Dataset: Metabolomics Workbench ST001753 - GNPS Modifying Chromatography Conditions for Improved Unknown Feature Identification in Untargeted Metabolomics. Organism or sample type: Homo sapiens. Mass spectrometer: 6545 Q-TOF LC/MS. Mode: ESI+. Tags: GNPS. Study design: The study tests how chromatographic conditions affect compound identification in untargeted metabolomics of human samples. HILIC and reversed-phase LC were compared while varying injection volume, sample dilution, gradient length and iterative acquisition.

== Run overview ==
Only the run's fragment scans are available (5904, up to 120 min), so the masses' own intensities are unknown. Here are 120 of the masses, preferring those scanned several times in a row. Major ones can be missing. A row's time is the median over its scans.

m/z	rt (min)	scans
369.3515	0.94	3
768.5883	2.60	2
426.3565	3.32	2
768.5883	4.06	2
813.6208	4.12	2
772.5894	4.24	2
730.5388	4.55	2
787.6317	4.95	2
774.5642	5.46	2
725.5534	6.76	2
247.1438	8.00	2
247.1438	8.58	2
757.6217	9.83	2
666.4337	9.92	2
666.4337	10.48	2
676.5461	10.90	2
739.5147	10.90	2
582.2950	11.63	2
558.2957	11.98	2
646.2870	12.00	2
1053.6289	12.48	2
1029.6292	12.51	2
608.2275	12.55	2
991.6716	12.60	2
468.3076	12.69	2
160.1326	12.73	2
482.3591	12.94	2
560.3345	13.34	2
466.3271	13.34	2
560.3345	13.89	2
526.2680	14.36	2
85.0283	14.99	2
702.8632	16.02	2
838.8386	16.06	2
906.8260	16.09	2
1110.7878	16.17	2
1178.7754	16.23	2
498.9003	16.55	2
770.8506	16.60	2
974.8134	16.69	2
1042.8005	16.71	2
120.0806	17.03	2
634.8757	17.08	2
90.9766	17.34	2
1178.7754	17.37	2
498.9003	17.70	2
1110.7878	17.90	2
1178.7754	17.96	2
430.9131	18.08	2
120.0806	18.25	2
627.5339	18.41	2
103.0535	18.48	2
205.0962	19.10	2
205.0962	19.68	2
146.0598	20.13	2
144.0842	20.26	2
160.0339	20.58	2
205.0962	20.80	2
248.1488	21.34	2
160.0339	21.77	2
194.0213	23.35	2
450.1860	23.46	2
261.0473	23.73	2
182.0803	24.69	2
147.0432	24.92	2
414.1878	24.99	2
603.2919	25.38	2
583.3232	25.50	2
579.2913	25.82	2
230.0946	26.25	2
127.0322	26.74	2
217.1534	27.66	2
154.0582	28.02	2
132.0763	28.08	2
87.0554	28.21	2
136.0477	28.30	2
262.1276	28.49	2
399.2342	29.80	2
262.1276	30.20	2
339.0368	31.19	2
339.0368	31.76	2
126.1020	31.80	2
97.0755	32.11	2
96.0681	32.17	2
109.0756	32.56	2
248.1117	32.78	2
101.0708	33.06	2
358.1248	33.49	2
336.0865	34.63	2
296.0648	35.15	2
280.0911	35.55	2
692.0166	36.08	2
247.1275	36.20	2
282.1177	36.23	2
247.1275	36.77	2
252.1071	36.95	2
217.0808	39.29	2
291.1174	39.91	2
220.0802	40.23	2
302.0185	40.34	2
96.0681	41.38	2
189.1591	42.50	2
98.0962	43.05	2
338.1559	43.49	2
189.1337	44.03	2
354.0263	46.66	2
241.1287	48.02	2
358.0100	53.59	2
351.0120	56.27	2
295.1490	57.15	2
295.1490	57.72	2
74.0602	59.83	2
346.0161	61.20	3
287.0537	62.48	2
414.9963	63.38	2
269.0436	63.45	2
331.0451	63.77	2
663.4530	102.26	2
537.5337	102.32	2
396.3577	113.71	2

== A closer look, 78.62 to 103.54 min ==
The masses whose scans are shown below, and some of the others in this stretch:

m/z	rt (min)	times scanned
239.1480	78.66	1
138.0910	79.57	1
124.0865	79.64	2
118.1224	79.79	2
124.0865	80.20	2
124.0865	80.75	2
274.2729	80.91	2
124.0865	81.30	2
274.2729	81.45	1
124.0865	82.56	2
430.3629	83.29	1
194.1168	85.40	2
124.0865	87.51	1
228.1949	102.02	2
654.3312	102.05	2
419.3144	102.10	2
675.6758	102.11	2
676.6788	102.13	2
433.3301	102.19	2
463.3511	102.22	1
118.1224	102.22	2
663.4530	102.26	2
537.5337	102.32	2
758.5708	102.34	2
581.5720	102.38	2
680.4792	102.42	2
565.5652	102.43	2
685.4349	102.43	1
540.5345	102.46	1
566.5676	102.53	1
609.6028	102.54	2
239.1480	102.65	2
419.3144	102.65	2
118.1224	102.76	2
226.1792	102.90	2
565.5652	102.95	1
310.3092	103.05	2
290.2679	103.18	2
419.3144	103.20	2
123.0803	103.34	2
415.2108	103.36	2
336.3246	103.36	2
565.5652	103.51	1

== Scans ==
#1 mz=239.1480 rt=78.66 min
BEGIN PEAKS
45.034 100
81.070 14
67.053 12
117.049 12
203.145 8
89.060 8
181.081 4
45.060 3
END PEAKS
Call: Likely formula C10H22O6 ([M+H]+, ion C10H23O6+).
Possible structures for C10H22O6 [M+H]+ (probability): pentaethylene glycol, OCCOCCOCCOCCOCCO (49%) | not listed (51%)
Assigned peaks: 45.034 C2H5O+ | 67.053 C5H7+ | 81.070 C6H9+ | 89.060 C4H9O2+

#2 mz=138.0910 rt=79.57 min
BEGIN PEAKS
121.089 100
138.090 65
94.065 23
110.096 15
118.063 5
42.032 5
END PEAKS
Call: Likely formula C8H11NO ([M+H]+, ion C8H12NO+).
Possible structures (probability): C=C1C=C[N+]2([O-])CCCC12 as [M+H]+ (in silico) (9%) | 1-hydroxy-2,4,6-trimethylpyridin-1-ium, Cc1cc(C)[n+](O)c(C)c1 as [M]+ (7%) | 1-hydroxy-2-prop-2-enyl-4H-pyridine, C=CCC1=CCC=CN1O as [M+H]+ (5%) | not listed (79%)
Assigned peaks: 94.065 C6H8N+ | 110.096 C7H12N+ | 138.090 precursor

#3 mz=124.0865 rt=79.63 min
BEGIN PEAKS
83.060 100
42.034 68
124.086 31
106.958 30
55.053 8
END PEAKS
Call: The ion is C6H10N3+. Likely class: Organonitrogen compounds.
Assigned peaks: 42.034 C2H4N+ | 55.053 C4H7+ | 83.060 C4H7N2+ | 124.086 precursor

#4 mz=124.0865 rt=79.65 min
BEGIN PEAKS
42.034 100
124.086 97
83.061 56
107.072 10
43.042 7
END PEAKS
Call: The ion is C6H10N3+.
Assigned peaks: 42.034 C2H4N+ | 83.061 C4H7N2+ | 124.086 precursor

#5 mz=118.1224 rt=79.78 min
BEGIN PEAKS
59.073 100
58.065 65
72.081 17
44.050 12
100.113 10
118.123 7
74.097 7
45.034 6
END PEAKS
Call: The ion is C6H16NO+. Likely class: Organonitrogen compounds.
Assigned peaks: 44.050 C2H6N+ | 45.034 C2H5O+ | 58.065 C3H8N+ | 72.081 C4H10N+ | 74.097 C4H12N+ | 100.113 C6H14N+ | 118.123 precursor

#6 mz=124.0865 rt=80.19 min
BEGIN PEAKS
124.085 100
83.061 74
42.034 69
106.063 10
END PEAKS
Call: The ion is C6H10N3+.
Assigned peaks: 42.034 C2H4N+ | 83.061 C4H7N2+ | 124.085 precursor

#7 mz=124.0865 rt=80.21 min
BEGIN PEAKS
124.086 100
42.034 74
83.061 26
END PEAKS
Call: The ion is C6H10N3+.
Assigned peaks: 42.034 C2H4N+ | 83.061 C4H7N2+ | 124.086 precursor

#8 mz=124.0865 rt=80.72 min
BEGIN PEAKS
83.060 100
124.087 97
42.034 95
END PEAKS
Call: The ion is C6H10N3+.
Assigned peaks: 42.034 C2H4N+ | 83.060 C4H7N2+ | 124.087 precursor

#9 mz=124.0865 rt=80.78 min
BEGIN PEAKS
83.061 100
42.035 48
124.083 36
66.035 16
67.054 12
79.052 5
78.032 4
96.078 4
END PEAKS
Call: The ion is C6H10N3+.
Assigned peaks: 42.035 C2H4N+ | 66.035 C4H4N+ | 67.054 C5H7+ | 83.061 C4H7N2+

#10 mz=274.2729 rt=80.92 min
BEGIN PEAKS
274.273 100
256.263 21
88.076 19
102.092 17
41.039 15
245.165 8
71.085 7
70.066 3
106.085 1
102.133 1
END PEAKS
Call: The ion is C16H36NO2+. Likely class: Fatty Acyls.
Assigned peaks: 41.039 C3H5+ | 71.085 C5H11+ | 256.263 C16H34NO+ | 274.273 precursor

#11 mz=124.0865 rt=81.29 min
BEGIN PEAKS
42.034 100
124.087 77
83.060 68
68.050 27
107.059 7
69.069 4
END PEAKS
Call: The ion is C6H10N3+.
Assigned peaks: 42.034 C2H4N+ | 68.050 C4H6N+ | 83.060 C4H7N2+ | 124.087 precursor

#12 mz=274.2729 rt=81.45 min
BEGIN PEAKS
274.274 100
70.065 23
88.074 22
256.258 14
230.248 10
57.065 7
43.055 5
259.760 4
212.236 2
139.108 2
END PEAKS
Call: Likely formula C16H35NO2 ([M+H]+, ion C16H36NO2+).
Possible structures (probability): Lauryldiethanolamine, CCCCCCCCCCCCN(CCO)CCO as [M+H]+ (49%) | Palmitic acid, CCCCCCCCCCCCCCCC(=O)O as [M+NH4]+ (6%) | not listed (45%)
Assigned peaks: 43.055 C3H7+ | 70.065 C4H8N+ | 88.074 C4H10NO+ | 212.236 C14H30N+ | 230.248 C14H32NO+ | 274.274 precursor

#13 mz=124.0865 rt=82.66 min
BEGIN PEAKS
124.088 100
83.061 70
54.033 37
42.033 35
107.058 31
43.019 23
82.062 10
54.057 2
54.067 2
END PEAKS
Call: The ion is C6H10N3+.
Assigned peaks: 42.033 C2H4N+ | 54.033 C3H4N+ | 83.061 C4H7N2+ | 124.088 precursor

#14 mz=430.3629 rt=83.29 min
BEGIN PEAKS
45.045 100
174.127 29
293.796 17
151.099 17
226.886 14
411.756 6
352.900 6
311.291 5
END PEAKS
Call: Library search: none. Ranked ion formulas (unconfirmed): C23H48N3O4+ 0.28.

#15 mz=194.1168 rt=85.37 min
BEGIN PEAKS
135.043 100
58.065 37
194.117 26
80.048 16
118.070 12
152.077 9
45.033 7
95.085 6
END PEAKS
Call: Likely formula C11H15NO2 ([M+H]+, ion C11H16NO2+).
Assigned peaks: 45.033 C2H5O+ | 58.065 C3H8N+ | 80.048 C5H6N+ | 95.085 C7H11+ | 135.043 C8H7O2+ | 194.117 precursor

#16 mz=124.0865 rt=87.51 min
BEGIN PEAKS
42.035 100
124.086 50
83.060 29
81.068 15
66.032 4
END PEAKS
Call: Best structure, with high confidence: 3,3'-Iminobispropanenitrile, N#CCCNCCC#N (C6H9N3, [M+H]+). Likely class: Organonitrogen compounds.
Possible structures for C6H9N3 [M+H]+ (probability): 3,3'-Iminobispropanenitrile, N#CCCNCCC#N (90%) | 2,5-dimethylpyrimidin-4-amine, Cc1ncc(C)c(N)n1 (4%) | not listed (6%)
Assigned peaks: 42.035 C2H4N+ | 83.060 C4H7N2+ | 124.086 precursor

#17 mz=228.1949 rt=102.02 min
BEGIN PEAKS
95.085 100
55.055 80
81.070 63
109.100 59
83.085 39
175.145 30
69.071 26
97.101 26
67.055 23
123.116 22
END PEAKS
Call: The ion is C13H26NO2+.
Assigned peaks: 55.055 C4H7+ | 67.055 C5H7+ | 69.071 C5H9+ | 81.070 C6H9+ | 83.085 C6H11+ | 95.085 C7H11+ | 97.101 C7H13+ | 109.100 C8H13+ | 123.116 C9H15+

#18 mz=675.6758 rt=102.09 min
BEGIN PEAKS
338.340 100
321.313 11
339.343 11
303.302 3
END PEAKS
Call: The ion is C44H87N2O2+. Likely class: Fatty Acyls.
Assigned peaks: 321.313 C22H41O+ | 338.340 C22H44NO+

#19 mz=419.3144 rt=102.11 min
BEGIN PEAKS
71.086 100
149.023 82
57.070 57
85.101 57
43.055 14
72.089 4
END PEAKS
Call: [M+H]+ of Bis(3,5,5-trimethylhexyl) phthalate (C26H42O4); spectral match. CC(CCOC(=O)c1ccccc1C(=O)OCCC(C)CC(C)(C)C)CC(C)(C)C Regioisomers cannot be ruled out by MS2.
Assigned peaks: 43.055 C3H7+ | 57.070 C4H9+ | 71.086 C5H11+ | 85.101 C6H13+ | 149.023 C8H5O3+

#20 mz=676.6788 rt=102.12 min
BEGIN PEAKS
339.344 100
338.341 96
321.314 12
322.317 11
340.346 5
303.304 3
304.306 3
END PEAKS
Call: The ion is C44H87N2O2+. The selected precursor is its M+1 isotope peak.

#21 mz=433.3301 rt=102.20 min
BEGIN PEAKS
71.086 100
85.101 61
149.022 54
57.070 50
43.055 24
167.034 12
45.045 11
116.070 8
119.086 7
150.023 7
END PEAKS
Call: Likely formula C27H44O4 ([M+H]+, ion C27H45O4+). Likely class: Benzene and substituted derivatives.
Possible structures for C27H44O4 [M+H]+ (probability): CC(C)CCCCCCCOC(=O)c1ccccc1C(=O)OCCCCCCC(C)C (14%) | 2-O-decyl 1-O-nonyl benzene-1,2-dicarboxylate, CCCCCCCCCCOC(=O)c1ccccc1C(=O)OCCCCCCCCC (9%) | not listed (77%)
Assigned peaks: 43.055 C3H7+ | 57.070 C4H9+ | 71.086 C5H11+ | 85.101 C6H13+ | 119.086 C9H11+ | 149.022 C8H5O3+ | 167.034 C8H7O4+

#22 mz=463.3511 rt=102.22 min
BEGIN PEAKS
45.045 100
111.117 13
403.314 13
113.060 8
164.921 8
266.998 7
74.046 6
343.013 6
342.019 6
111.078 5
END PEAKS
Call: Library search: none. No formula scored well. Small ions: 113.060 C6H9O2+, 111.117 C8H15+.

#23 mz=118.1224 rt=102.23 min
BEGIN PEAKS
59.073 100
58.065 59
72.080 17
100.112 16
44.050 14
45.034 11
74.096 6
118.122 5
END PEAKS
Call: [M+H]+ of C6H15NO, probably N,N-Diethylethanolamine, CCN(CC)CCO. Likely class: Organonitrogen compounds.
Possible structures for C6H15NO [M+H]+ (probability): N,N-Diethylethanolamine, CCN(CC)CCO (80%) | not listed (20%)
Assigned peaks: 44.050 C2H6N+ | 45.034 C2H5O+ | 58.065 C3H8N+ | 72.080 C4H10N+ | 74.096 C4H12N+ | 100.112 C6H14N+ | 118.122 precursor

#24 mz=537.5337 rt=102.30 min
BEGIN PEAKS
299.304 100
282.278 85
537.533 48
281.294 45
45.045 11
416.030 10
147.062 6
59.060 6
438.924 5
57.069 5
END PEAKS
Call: [M+H]+ of C34H68N2O2; a weak lead is N-[2-(hexadecanoylamino)ethyl]hexadecanamide, CCCCCCCCCCCCCCCC(=O)NCCNC(=O)CCCCCCCCCCCCCCC or something close to it. Likely class: Fatty Acyls.
Assigned peaks: 57.069 C4H9+ | 59.060 C2H7N2+ | 281.294 C18H37N2+ | 282.278 C18H36NO+ | 299.304 C18H39N2O+ | 537.533 precursor

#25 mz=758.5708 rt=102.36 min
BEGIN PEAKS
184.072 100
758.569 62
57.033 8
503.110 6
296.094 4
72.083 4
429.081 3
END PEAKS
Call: Lipid: PC 34:2 (C42H80NO8P, [M+H]+).
Assigned peaks: 57.033 C3H5O+ | 184.072 C5H15NO4P+ | 758.569 precursor

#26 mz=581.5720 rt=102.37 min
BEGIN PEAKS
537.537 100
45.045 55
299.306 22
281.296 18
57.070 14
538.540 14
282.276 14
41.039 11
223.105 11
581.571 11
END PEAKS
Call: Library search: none. Ranked ion formulas (unconfirmed): C40H73N2+ 0.16. Small ions: 57.070 C4H9+, 41.039 C3H5+.

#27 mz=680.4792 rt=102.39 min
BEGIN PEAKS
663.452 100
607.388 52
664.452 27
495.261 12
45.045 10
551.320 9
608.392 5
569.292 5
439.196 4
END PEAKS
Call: The ion is C42H67NO4P+. Likely class: Organic phosphoric acids and derivatives.
Assigned peaks: 607.388 C38H56O4P+ | 663.452 C42H64O4P+ | 664.452 C41H63NO4P+

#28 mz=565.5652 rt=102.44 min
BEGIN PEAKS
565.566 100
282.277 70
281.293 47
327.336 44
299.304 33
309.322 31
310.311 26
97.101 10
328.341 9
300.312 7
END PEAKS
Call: [M+H]+ of C36H72N2O2; a weak lead is N-[2-(hexadecanoylamino)ethyl]octadecanamide, CCCCCCCCCCCCCCCCCC(=O)NCCNC(=O)CCCCCCCCCCCCCCC or something close to it.
Assigned peaks: 97.101 C7H13+ | 281.293 C18H37N2+ | 282.277 C18H36NO+ | 299.304 C18H39N2O+ | 310.311 C20H40NO+ | 327.336 C20H43N2O+ | 565.566 precursor

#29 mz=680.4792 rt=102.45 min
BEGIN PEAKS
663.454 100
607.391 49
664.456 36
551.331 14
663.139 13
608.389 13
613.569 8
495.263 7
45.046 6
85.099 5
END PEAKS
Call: Tentative composition C42H67NO4P+. This spectrum alone may not be enough to confirm it.
Possible structures for C42H63O4P [M+NH4]+ (probability): Tris(2,4-di-tert-butylphenyl)phosphate, CC(C)(C)c1ccc(OP(=O)(Oc2ccc(C(C)(C)C)cc2C(C)(C)C)Oc2ccc(C(C)(C)C)cc2C(C)(C)C)c(C(C)(C)C)c1 (36%) | not listed (64%)
Assigned peaks: 495.263 C30H40O4P+ | 551.331 C34H48O4P+ | 607.391 C38H56O4P+ | 608.389 C37H55NO4P+ | 663.454 C42H64O4P+

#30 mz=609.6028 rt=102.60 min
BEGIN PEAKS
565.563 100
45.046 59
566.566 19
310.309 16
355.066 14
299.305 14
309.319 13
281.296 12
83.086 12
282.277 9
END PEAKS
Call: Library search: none. No formula scored well. Small ions: 83.086 C6H11+.

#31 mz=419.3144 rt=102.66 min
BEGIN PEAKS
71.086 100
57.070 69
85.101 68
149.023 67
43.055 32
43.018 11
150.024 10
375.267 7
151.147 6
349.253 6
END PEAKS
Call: Bis(3,5,5-trimethylhexyl) phthalate, C26H42O4, [M+H]+, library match (level 2). SMILES CC(CCOC(=O)c1ccccc1C(=O)OCCC(C)CC(C)(C)C)CC(C)(C)C No standard was run, so an isomer is possible.
Assigned peaks: 43.055 C3H7+ | 57.070 C4H9+ | 71.086 C5H11+ | 85.101 C6H13+ | 149.023 C8H5O3+

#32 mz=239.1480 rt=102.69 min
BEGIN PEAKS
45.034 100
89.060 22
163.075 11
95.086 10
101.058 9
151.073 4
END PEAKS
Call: [M+H]+ of C10H22O6, probably pentaethylene glycol, OCCOCCOCCOCCOCCO. Likely class: Organooxygen compounds.
Possible structures for C10H22O6 [M+H]+ (probability): pentaethylene glycol, OCCOCCOCCOCCOCCO (75%) | not listed (25%)
Assigned peaks: 45.034 C2H5O+ | 89.060 C4H9O2+ (piece *CCOCCO) | 95.086 C7H11+

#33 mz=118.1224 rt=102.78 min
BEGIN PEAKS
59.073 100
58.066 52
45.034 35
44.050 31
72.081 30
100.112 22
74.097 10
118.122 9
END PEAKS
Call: [M+H]+ of C6H15NO, probably N,N-Diethylethanolamine, CCN(CC)CCO. Likely class: Organonitrogen compounds.
Possible structures for C6H15NO [M+H]+ (probability): N,N-Diethylethanolamine, CCN(CC)CCO (80%) | not listed (20%)
Assigned peaks: 44.050 C2H6N+ | 45.034 C2H5O+ | 58.066 C3H8N+ | 72.081 C4H10N+ | 74.097 C4H12N+ | 100.112 C6H14N+ | 118.122 precursor

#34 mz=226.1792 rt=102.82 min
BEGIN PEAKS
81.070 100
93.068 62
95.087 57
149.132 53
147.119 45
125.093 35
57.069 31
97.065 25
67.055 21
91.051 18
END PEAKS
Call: Tentative composition C13H24NO2+.
Possible structures for C13H23NO2 [M+H]+ (probability): N-(2-methylprop-2-enoyl)nonanamide, C=C(C)C(=O)NC(=O)CCCCCCCC (8%) | C=CCCCCCCCCC(=O)NC(C)=O (in silico) (6%) | not listed (86%)
Assigned peaks: 57.069 C4H9+ | 67.055 C5H7+ | 81.070 C6H9+ | 95.087 C7H11+ | 97.065 C6H9O+ | 149.132 C11H17+

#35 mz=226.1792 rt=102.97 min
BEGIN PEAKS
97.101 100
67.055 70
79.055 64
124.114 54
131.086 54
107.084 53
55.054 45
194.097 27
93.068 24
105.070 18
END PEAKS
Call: The ion is C13H24NO2+.
Assigned peaks: 55.054 C4H7+ | 67.055 C5H7+ | 79.055 C6H7+ | 97.101 C7H13+ | 105.070 C8H9+ | 131.086 C10H11+

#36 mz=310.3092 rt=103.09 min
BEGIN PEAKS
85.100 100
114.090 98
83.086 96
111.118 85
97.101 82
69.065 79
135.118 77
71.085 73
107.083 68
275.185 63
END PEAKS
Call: Tentatively the lipid FA 20:1 amide (C20H39NO, [M+H]+).
Assigned peaks: 71.085 C5H11+ | 83.086 C6H11+ | 85.100 C6H13+ | 97.101 C7H13+ | 114.090 C6H12NO+ | 135.118 C10H15+

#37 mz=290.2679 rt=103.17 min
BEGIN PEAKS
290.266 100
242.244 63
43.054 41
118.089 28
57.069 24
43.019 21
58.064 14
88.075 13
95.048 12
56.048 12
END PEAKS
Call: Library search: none. No formula scored well. Small ions: 88.075 C4H10NO+, 57.069 C4H9+, 56.048 C3H6N+, 43.054 C3H7+, 43.019 C2H3O+.

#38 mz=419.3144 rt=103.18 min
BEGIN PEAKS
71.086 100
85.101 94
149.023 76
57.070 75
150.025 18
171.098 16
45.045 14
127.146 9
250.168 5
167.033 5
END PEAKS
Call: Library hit: Diisononyl phthalate; C26H42O4; [M+H]+; CC(C)CCCCCCOC(=O)c1ccccc1C(=O)OCCCCCCC(C)C. Alternative with the same formula: Maxacalcitol (C=C1C(=CC=C2CCCC3(C)C2CCC3C(C)OCCC(C)(C)O)CC(O)CC1O). Compound class: Benzenoids > Benzene and substituted derivatives.
Assigned peaks: 57.070 C4H9+ | 71.086 C5H11+ | 85.101 C6H13+ | 149.023 C8H5O3+

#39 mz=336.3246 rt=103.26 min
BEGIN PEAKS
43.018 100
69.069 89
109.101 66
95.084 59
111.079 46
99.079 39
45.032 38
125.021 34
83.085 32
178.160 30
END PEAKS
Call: The ion is C22H42NO+. A better scan would help confirm this.
Assigned peaks: 43.018 C2H3O+ | 45.032 C2H5O+ | 69.069 C5H9+ | 83.085 C6H11+ | 95.084 C7H11+ | 99.079 C6H11O+ | 109.101 C8H13+ | 111.079 C7H11O+ | 178.160 C12H20N+

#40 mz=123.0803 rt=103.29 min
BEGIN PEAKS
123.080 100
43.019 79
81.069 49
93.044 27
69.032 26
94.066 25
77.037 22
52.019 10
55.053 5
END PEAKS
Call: Likely formula C8H10O ([M+H]+, ion C8H11O+).
Possible structures for C8H10O [M+H]+ (probability): 5-methylbicyclo[3.2.0]hept-3-en-6-one, CC12C=CCC1CC2=O (17%) | 5-methylbicyclo[3.2.0]hept-2-en-6-one, CC12CC=CC1CC2=O (9%) | bicyclo[4.2.0]oct-4-en-7-one, O=C1CC2CCC=CC12 (6%) | not listed (68%)
Assigned peaks: 43.019 C2H3O+ | 55.053 C4H7+ | 81.069 C6H9+ | 123.080 precursor

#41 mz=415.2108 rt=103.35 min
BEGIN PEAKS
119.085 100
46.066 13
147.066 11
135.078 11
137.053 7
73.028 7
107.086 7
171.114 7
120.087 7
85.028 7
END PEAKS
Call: Likely formula C24H30O6 ([M+H]+, ion C24H31O6+).
Assigned peaks: 73.028 C3H5O2+ | 85.028 C4H5O2+ | 107.086 C8H11+ | 119.085 C9H11+ | 147.066 C6H11O4+

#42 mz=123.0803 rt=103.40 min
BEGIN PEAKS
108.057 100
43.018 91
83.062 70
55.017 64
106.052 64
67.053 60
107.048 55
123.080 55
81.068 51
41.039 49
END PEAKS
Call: Likely formula C8H10O ([M+H]+, ion C8H11O+).
Possible structures for C8H10O [M+H]+ (probability): 2-Ethylphenol, CCc1ccccc1O (9%) | 2,5-dimethyloxepine, CC1=CC=C(C)OC=C1 (5%) | 2,6-Xylenol, Cc1cccc(C)c1O (3%) | not listed (83%)
Assigned peaks: 41.039 C3H5+ | 43.018 C2H3O+ | 55.017 C3H3O+ | 67.053 C5H7+ | 107.048 C7H7O+ | 123.080 precursor

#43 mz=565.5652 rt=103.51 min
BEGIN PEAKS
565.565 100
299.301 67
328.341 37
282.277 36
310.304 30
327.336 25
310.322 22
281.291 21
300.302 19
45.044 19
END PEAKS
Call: Tentative composition C36H73N2O2+.

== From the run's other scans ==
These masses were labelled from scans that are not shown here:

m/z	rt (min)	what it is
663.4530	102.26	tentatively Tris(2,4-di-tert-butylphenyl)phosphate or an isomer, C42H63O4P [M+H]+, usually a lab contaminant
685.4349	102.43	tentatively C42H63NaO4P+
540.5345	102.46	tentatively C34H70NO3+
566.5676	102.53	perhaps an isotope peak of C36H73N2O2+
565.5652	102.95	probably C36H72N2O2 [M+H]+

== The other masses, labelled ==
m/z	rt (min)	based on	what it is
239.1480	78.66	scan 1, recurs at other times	probably C10H22O6 [M+H]+ (perhaps background, or a peak's tail)
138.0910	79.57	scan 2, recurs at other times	probably C8H11NO [M+H]+ (perhaps background, or a peak's tail)
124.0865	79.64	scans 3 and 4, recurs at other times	C6H10N3+ (perhaps background, or a peak's tail)
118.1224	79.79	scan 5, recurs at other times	C6H16NO+ (perhaps background, or a peak's tail)
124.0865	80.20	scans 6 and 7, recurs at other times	C6H10N3+ (perhaps background, or a peak's tail)
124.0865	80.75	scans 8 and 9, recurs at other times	C6H10N3+ (perhaps background, or a peak's tail)
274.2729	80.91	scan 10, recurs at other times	C16H36NO2+ (perhaps background, or a peak's tail)
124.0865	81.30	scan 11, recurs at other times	C6H10N3+ (perhaps background, or a peak's tail)
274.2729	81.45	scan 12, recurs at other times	probably C16H35NO2 [M+H]+ (perhaps background, or a peak's tail)
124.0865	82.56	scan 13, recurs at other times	C6H10N3+ (perhaps background, or a peak's tail)
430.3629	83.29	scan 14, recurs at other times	not assigned (perhaps background, or a peak's tail)
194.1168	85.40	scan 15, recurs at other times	probably C11H15NO2 [M+H]+ (perhaps background, or a peak's tail)
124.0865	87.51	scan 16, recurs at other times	3,3'-Iminobispropanenitrile, C6H9N3 [M+H]+ (perhaps background, or a peak's tail)
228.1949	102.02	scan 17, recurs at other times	C13H26NO2+ (perhaps background, or a peak's tail)
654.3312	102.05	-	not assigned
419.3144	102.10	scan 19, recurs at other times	putatively Bis(3,5,5-trimethylhexyl) phthalate or an isomer, C26H42O4 [M+H]+, usually a lab contaminant (perhaps background, or a peak's tail)
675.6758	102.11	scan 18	C44H87N2O2+
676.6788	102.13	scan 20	perhaps an isotope peak of C44H87N2O2+
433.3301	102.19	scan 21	probably C27H44O4 [M+H]+
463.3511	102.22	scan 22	not assigned
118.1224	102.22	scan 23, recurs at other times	likely N,N-Diethylethanolamine, C6H15NO [M+H]+, usually a lab contaminant (perhaps background, or a peak's tail)
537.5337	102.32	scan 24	tentatively N-[2-(hexadecanoylamino)ethyl]hexadecanamide or an isomer, C34H68N2O2 [M+H]+, usually a lab contaminant
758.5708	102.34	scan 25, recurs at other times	PC 34:2, C42H80NO8P [M+H]+ (perhaps background, or a peak's tail)
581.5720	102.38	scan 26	not assigned
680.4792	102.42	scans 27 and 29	C42H67NO4P+
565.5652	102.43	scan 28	tentatively N-[2-(hexadecanoylamino)ethyl]octadecanamide or an isomer, C36H72N2O2 [M+H]+, usually a lab contaminant
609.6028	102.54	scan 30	not assigned
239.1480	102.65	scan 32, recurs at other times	likely pentaethylene glycol, C10H22O6 [M+H]+, usually a lab contaminant (perhaps background, or a peak's tail)
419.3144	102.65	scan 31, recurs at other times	putatively Bis(3,5,5-trimethylhexyl) phthalate or an isomer, C26H42O4 [M+H]+, usually a lab contaminant (perhaps background, or a peak's tail)
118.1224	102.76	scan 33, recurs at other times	likely N,N-Diethylethanolamine, C6H15NO [M+H]+, usually a lab contaminant (perhaps background, or a peak's tail)
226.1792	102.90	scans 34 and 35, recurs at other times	tentatively C13H24NO2+ (perhaps background, or a peak's tail)
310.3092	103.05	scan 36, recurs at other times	tentatively FA 20:1 amide, C20H39NO [M+H]+ (perhaps background, or a peak's tail)
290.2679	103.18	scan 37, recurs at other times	not assigned (perhaps background, or a peak's tail)
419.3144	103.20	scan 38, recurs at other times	putatively Diisononyl phthalate or an isomer, C26H42O4 [M+H]+, usually a lab contaminant (perhaps background, or a peak's tail)
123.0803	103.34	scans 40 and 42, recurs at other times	probably C8H10O [M+H]+ (perhaps background, or a peak's tail)
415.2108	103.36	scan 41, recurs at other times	probably C24H30O6 [M+H]+ (perhaps background, or a peak's tail)
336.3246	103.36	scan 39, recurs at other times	probably C22H42NO+ (perhaps background, or a peak's tail)
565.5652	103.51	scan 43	tentatively C36H73N2O2+